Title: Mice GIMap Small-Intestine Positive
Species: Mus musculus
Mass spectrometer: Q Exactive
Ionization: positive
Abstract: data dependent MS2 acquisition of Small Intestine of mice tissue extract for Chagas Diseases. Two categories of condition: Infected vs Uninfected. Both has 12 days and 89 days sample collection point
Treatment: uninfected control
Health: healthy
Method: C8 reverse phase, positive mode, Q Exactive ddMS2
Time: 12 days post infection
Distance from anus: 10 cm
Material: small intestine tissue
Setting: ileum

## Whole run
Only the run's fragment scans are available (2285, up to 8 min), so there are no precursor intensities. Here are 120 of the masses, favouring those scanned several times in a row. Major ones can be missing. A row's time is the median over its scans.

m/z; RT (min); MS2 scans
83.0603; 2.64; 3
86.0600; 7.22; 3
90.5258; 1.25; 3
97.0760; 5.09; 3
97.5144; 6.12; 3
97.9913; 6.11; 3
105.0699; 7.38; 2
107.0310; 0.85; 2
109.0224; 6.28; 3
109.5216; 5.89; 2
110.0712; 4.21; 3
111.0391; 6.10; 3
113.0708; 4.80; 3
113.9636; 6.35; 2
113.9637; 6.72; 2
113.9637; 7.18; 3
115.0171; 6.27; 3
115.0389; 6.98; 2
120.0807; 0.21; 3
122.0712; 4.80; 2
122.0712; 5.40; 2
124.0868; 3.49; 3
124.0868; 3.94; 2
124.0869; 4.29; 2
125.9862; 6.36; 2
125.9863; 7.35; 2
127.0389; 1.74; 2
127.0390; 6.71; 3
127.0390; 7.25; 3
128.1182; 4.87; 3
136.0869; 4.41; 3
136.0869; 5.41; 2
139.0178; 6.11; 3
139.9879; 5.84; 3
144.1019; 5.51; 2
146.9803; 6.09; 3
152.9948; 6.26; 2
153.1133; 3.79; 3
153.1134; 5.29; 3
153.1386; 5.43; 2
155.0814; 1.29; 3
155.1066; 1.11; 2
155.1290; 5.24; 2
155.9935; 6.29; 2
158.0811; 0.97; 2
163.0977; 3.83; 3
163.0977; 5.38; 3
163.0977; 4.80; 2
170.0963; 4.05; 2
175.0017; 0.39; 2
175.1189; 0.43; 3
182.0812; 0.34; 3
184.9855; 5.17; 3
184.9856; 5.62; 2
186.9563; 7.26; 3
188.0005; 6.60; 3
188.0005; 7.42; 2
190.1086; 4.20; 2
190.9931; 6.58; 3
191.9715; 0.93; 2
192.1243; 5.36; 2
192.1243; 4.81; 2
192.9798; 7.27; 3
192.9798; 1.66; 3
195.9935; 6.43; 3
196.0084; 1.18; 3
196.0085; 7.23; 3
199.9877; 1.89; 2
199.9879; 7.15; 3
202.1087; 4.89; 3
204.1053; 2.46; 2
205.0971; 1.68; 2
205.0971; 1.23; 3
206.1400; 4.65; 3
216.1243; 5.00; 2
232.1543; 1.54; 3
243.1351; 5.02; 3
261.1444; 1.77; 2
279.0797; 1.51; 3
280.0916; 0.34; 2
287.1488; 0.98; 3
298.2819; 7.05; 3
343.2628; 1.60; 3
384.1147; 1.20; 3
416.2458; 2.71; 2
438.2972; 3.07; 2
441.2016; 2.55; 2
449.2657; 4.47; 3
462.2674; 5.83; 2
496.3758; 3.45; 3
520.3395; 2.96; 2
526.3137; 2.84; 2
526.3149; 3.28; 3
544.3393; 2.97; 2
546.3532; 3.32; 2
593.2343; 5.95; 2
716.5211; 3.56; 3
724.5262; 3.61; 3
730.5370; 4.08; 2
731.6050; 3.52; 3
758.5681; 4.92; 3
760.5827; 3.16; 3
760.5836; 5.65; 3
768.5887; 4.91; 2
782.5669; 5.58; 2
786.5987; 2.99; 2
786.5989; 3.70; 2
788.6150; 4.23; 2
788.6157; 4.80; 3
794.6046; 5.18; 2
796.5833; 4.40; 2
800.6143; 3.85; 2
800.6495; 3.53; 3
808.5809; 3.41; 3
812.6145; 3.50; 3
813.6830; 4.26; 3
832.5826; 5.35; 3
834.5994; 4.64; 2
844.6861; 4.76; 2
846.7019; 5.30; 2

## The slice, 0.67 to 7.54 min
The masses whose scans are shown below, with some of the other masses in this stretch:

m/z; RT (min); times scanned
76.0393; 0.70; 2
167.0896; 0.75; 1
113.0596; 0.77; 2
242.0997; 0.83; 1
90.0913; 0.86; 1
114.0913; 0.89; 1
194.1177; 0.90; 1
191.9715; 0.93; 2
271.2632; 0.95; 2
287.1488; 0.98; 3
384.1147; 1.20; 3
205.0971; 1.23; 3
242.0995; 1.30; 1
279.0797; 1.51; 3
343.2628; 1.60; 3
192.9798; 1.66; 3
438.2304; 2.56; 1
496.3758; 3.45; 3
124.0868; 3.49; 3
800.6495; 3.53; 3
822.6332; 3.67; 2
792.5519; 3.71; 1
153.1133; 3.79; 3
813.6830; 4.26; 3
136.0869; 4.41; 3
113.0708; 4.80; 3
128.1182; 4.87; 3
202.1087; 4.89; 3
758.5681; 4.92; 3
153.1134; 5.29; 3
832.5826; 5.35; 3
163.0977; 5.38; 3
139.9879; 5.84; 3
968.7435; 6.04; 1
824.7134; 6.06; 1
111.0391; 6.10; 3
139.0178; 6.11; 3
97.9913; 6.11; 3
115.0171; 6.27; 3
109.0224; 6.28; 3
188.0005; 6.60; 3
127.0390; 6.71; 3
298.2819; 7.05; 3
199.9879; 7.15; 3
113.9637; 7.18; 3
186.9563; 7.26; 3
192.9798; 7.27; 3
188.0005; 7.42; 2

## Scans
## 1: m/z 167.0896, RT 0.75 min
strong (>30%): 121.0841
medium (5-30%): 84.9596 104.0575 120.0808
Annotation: Best ion formula, uncertain: C9H12NO2+. What was isolated is the M+1 isotope of that ion.

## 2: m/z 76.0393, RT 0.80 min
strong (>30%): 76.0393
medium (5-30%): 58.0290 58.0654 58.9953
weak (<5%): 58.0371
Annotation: Ion formula C2H6NO2+; adduct and structure open. Possibly formed in the source.

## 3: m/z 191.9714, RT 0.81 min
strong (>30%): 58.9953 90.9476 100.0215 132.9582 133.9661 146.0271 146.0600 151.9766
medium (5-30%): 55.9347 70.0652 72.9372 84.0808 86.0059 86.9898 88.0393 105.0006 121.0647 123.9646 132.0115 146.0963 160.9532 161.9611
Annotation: Reads as inorganic or metal-containing ion. (p = 0.80)

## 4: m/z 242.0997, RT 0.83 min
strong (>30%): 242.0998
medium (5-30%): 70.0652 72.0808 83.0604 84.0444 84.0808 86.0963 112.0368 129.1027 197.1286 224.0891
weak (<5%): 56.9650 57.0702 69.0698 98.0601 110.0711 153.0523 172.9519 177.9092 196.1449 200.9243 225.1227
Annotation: Ion formula C9H17NNaO5+; adduct and structure open. (p = 0.99).
Peaks:
  242.0998 precursor
  224.0891 C9H15NNaO4+ (loss of H2O)
  153.0523 C6H10NaO3+ (loss of C3H7NO2)
  112.0368 C3H7NNaO2+
  98.0601 C5H8NO+
  86.0963 C5H12N+
  84.0808 C5H10N+
  84.0444 C4H6NO+
  72.0808 C4H10N+
  70.0652 C4H8N+
  69.0698 C5H9+
  57.0702 C4H9+

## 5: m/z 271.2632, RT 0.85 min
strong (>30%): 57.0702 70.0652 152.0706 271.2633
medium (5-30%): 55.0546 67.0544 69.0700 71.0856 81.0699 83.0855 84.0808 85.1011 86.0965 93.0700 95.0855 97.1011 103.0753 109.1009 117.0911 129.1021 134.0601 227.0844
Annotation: Fragments with one fitting formula: 117.0911 C6H13O2+, 103.0753 C5H11O2+, 97.1011 C7H13+, 85.1011 C6H13+, 83.0855 C6H11+, 71.0856 C5H11+, 70.0652 C4H8N+, 69.0700 C5H9+, 67.0544 C5H7+, 57.0702 C4H9+, 55.0546 C4H7+. Often a marker: 70.0652 (proline immonium); isomers are possible. No formula scored well. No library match.

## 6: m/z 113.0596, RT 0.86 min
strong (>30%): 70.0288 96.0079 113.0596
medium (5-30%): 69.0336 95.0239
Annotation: Ion C6H9O2+, likely [M+H]+ of C6H8O2; structure open.

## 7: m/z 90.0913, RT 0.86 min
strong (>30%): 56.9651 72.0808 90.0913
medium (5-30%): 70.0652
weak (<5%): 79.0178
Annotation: Tentatively Dimethylethanolamine, CN(C)CCO or a related isomer (C4H11NO, [M+H]+). (p = 0.51). Likely class: Organonitrogen compounds.
Peaks:
  90.0913 precursor
  72.0808 C4H10N+ (loss of H2O)
Ranked candidates for C4H11NO [M+H]+:
  Dimethylethanolamine, CN(C)CCO 0.49
  something else 0.51

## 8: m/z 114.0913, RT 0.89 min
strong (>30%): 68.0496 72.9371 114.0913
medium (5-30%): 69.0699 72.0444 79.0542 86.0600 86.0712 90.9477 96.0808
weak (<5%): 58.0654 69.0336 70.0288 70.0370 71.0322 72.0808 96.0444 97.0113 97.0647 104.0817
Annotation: Ion formula C6H12NO+; adduct and structure open. Possibly formed in the source. (p = 1.00).
Peaks:
  114.0913 precursor
  97.0647 C6H9O+ (loss of NH3)
  96.0808 C6H10N+ (loss of H2O)
  86.0600 C4H8NO+ (loss of C2H4)
  79.0542 C6H7+ (loss of H2O + NH3)
  72.0808 C4H10N+ (loss of C2H2O)
  72.0444 C3H6NO+ (loss of C3H6)
  70.0288 C3H4NO+ (loss of C3H8)
  69.0699 C5H9+ (loss of CH3NO)
  69.0336 C4H5O+ (loss of C2H7N)
  68.0496 C4H6N+ (loss of C2H6O)
  58.0654 C3H8N+ (loss of C3H4O)

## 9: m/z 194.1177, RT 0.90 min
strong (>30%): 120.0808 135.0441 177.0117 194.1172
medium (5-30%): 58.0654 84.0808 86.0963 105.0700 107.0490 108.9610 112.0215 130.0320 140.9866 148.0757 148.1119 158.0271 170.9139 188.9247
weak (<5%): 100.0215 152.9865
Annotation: Best ion formula, uncertain: C11H16NO2+.

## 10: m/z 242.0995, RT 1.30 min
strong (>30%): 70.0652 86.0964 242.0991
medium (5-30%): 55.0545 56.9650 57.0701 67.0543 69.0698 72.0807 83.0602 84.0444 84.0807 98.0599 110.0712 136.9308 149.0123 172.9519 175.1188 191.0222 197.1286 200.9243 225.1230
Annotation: Tentatively pantothenic acid, CC(C)(CO)C(O)C(=O)NCCC(=O)O (C9H17NO5, [M+Na]+). (p = 0.63).
Peaks:
  242.0991 precursor
  98.0599 C5H8NO+
  86.0964 C5H12N+
  84.0807 C5H10N+
  84.0444 C4H6NO+
  72.0807 C4H10N+
  70.0652 C4H8N+
  69.0698 C5H9+
  67.0543 C5H7+
  57.0701 C4H9+
  55.0545 C4H7+
Ranked candidates for C9H17NO5 [M+Na]+:
  pantothenic acid, CC(C)(CO)C(O)C(=O)NCCC(=O)O 0.63
  something else 0.37

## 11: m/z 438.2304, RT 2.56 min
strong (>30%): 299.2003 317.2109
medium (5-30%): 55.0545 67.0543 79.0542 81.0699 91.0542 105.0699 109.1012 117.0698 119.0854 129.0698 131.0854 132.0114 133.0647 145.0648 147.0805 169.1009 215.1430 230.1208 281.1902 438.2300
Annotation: Best ion formula, uncertain: C23H36NO5S+. (p = 0.88).
Peaks:
  438.2300 precursor
  317.2109 C20H29O3+
  299.2003 C20H27O2+
  281.1902 C20H25O+
  230.1208 C11H20NO2S+
  215.1430 C15H19O+
  169.1009 C13H13+
  147.0805 C10H11O+
  145.0648 C10H9O+
  133.0647 C9H9O+
  132.0114 C4H6NO2S+
  131.0854 C10H11+
  129.0698 C10H9+
  119.0854 C9H11+
  117.0698 C9H9+
  109.1012 C8H13+
  105.0699 C8H9+
  91.0542 C7H7+
  81.0699 C6H9+
  79.0542 C6H7+
  67.0543 C5H7+
  55.0545 C4H7+

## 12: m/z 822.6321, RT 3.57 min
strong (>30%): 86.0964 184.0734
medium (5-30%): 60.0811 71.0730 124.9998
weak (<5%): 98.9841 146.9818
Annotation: Probably PC O-40:5, C48H88NO7P, as [M+H]+. (p = 0.89).
Peaks:
  184.0734 C5H15NO4P+
  124.9998 C2H6O4P+
  98.9841 H4O4P+
  86.0964 C5H12N+
  60.0811 C3H10N+

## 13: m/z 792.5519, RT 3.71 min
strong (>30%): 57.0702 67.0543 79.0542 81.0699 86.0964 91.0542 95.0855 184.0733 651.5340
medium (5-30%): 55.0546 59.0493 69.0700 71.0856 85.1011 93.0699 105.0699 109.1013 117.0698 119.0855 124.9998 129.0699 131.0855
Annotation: Best ion formula, uncertain: C45H79NO8P+. (p = 0.85). Likely class: Glycerophospholipids.
Peaks:
  651.5340 C43H71O4+
  184.0733 C5H15NO4P+
  131.0855 C10H11+
  129.0699 C10H9+
  124.9998 C2H6O4P+
  119.0855 C9H11+
  117.0698 C9H9+
  109.1013 C8H13+
  105.0699 C8H9+
  95.0855 C7H11+
  93.0699 C7H9+
  91.0542 C7H7+
  86.0964 C5H12N+
  85.1011 C6H13+
  81.0699 C6H9+
  79.0542 C6H7+
  71.0856 C5H11+
  69.0700 C5H9+
  67.0543 C5H7+
  59.0493 C3H7O+
  57.0702 C4H9+
  55.0546 C4H7+

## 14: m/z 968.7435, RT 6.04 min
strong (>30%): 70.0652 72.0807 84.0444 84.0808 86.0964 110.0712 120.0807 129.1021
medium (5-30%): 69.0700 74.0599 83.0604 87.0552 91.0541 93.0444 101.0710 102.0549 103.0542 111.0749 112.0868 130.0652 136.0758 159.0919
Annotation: Fragments with one fitting formula: 159.0919 C10H11N2+, 136.0758 C8H10NO+, 130.0652 C9H8N+, 129.1021 C6H13N2O+, 120.0807 C8H10N+, 112.0868 C5H10N3+, 110.0712 C5H8N3+, 103.0542 C8H7+, 102.0549 C4H8NO2+, 101.0710 C4H9N2O+, 93.0444 C5H5N2+, 91.0541 C7H7+, 87.0552 C3H7N2O+, 86.0964 C5H12N+, 84.0808 C5H10N+, 84.0444 C4H6NO+, 83.0604 C4H7N2+, 74.0599 C3H8NO+, 72.0807 C4H10N+, 70.0652 C4H8N+, 69.0700 C5H9+. Often a marker: 136.0758 (tyrosine immonium), 120.0807 (phenylalanine immonium), 110.0712 (histidine immonium); isomers are possible. No formula scored well. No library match.

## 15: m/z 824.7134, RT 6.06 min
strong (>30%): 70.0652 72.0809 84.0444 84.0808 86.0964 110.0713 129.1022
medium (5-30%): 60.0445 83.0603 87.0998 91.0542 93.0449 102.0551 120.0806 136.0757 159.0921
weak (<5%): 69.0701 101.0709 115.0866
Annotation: Fragments with one fitting formula: 159.0921 C10H11N2+, 136.0757 C8H10NO+, 129.1022 C6H13N2O+, 120.0806 C8H10N+, 110.0713 C5H8N3+, 102.0551 C4H8NO2+, 93.0449 C5H5N2+, 91.0542 C7H7+, 86.0964 C5H12N+, 84.0808 C5H10N+, 84.0444 C4H6NO+, 83.0603 C4H7N2+, 72.0809 C4H10N+, 70.0652 C4H8N+, 60.0445 C2H6NO+. Often a marker: 136.0757 (tyrosine immonium), 120.0806 (phenylalanine immonium), 110.0713 (histidine immonium); isomers are possible. No formula scored well. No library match.

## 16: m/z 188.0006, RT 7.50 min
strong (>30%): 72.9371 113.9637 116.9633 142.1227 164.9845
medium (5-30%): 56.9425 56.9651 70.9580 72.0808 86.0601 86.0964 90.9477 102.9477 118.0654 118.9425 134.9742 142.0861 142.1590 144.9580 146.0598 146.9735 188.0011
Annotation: Reads as inorganic or metal-containing ion. (p = 0.80)

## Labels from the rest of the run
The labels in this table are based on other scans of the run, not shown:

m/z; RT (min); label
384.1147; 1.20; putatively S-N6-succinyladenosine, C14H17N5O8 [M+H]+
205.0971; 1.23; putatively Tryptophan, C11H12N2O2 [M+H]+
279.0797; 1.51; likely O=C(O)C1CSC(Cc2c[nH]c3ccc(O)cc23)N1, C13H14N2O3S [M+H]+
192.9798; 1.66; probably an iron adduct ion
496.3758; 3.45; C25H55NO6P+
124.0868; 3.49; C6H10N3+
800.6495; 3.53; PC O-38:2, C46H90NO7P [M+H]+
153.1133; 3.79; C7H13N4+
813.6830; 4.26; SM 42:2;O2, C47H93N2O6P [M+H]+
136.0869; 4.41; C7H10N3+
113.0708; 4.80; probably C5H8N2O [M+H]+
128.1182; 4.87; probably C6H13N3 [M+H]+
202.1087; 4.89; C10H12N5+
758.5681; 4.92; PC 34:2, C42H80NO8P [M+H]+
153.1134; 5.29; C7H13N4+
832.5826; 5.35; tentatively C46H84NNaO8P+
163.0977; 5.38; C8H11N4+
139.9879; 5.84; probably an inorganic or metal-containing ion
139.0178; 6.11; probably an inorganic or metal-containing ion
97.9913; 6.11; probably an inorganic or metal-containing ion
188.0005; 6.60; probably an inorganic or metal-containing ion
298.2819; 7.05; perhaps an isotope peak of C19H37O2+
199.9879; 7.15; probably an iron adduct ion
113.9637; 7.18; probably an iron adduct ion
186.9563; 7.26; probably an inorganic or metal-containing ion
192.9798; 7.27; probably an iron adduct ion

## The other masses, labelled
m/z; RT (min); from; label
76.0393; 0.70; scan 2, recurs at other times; probably C2H6NO2+ (perhaps background, or a peak's tail)
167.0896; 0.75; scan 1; perhaps an isotope peak of C9H12NO2+
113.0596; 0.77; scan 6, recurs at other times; probably C6H8O2 [M+H]+ (perhaps background, or a peak's tail)
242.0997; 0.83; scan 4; C9H17NNaO5+
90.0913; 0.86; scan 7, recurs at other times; tentatively Dimethylethanolamine or an isomer, C4H11NO [M+H]+ (perhaps background, or a peak's tail)
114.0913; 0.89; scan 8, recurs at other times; C6H12NO+ (perhaps background, or a peak's tail)
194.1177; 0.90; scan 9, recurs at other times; tentatively C11H16NO2+ (perhaps background, or a peak's tail)
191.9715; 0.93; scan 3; probably an inorganic or metal-containing ion
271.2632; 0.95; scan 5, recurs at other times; not assigned (perhaps background, or a peak's tail)
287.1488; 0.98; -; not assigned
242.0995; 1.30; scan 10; tentatively pantothenic acid, C9H17NO5 [M+Na]+
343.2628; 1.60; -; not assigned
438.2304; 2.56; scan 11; tentatively C23H36NO5S+
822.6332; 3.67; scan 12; likely PC O-40:5, C48H88NO7P [M+H]+
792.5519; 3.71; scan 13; tentatively C45H79NO8P+
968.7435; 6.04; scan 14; not assigned
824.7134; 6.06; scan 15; not assigned
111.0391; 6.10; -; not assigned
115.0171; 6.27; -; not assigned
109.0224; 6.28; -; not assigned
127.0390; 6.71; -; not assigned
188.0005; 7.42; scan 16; probably an inorganic or metal-containing ion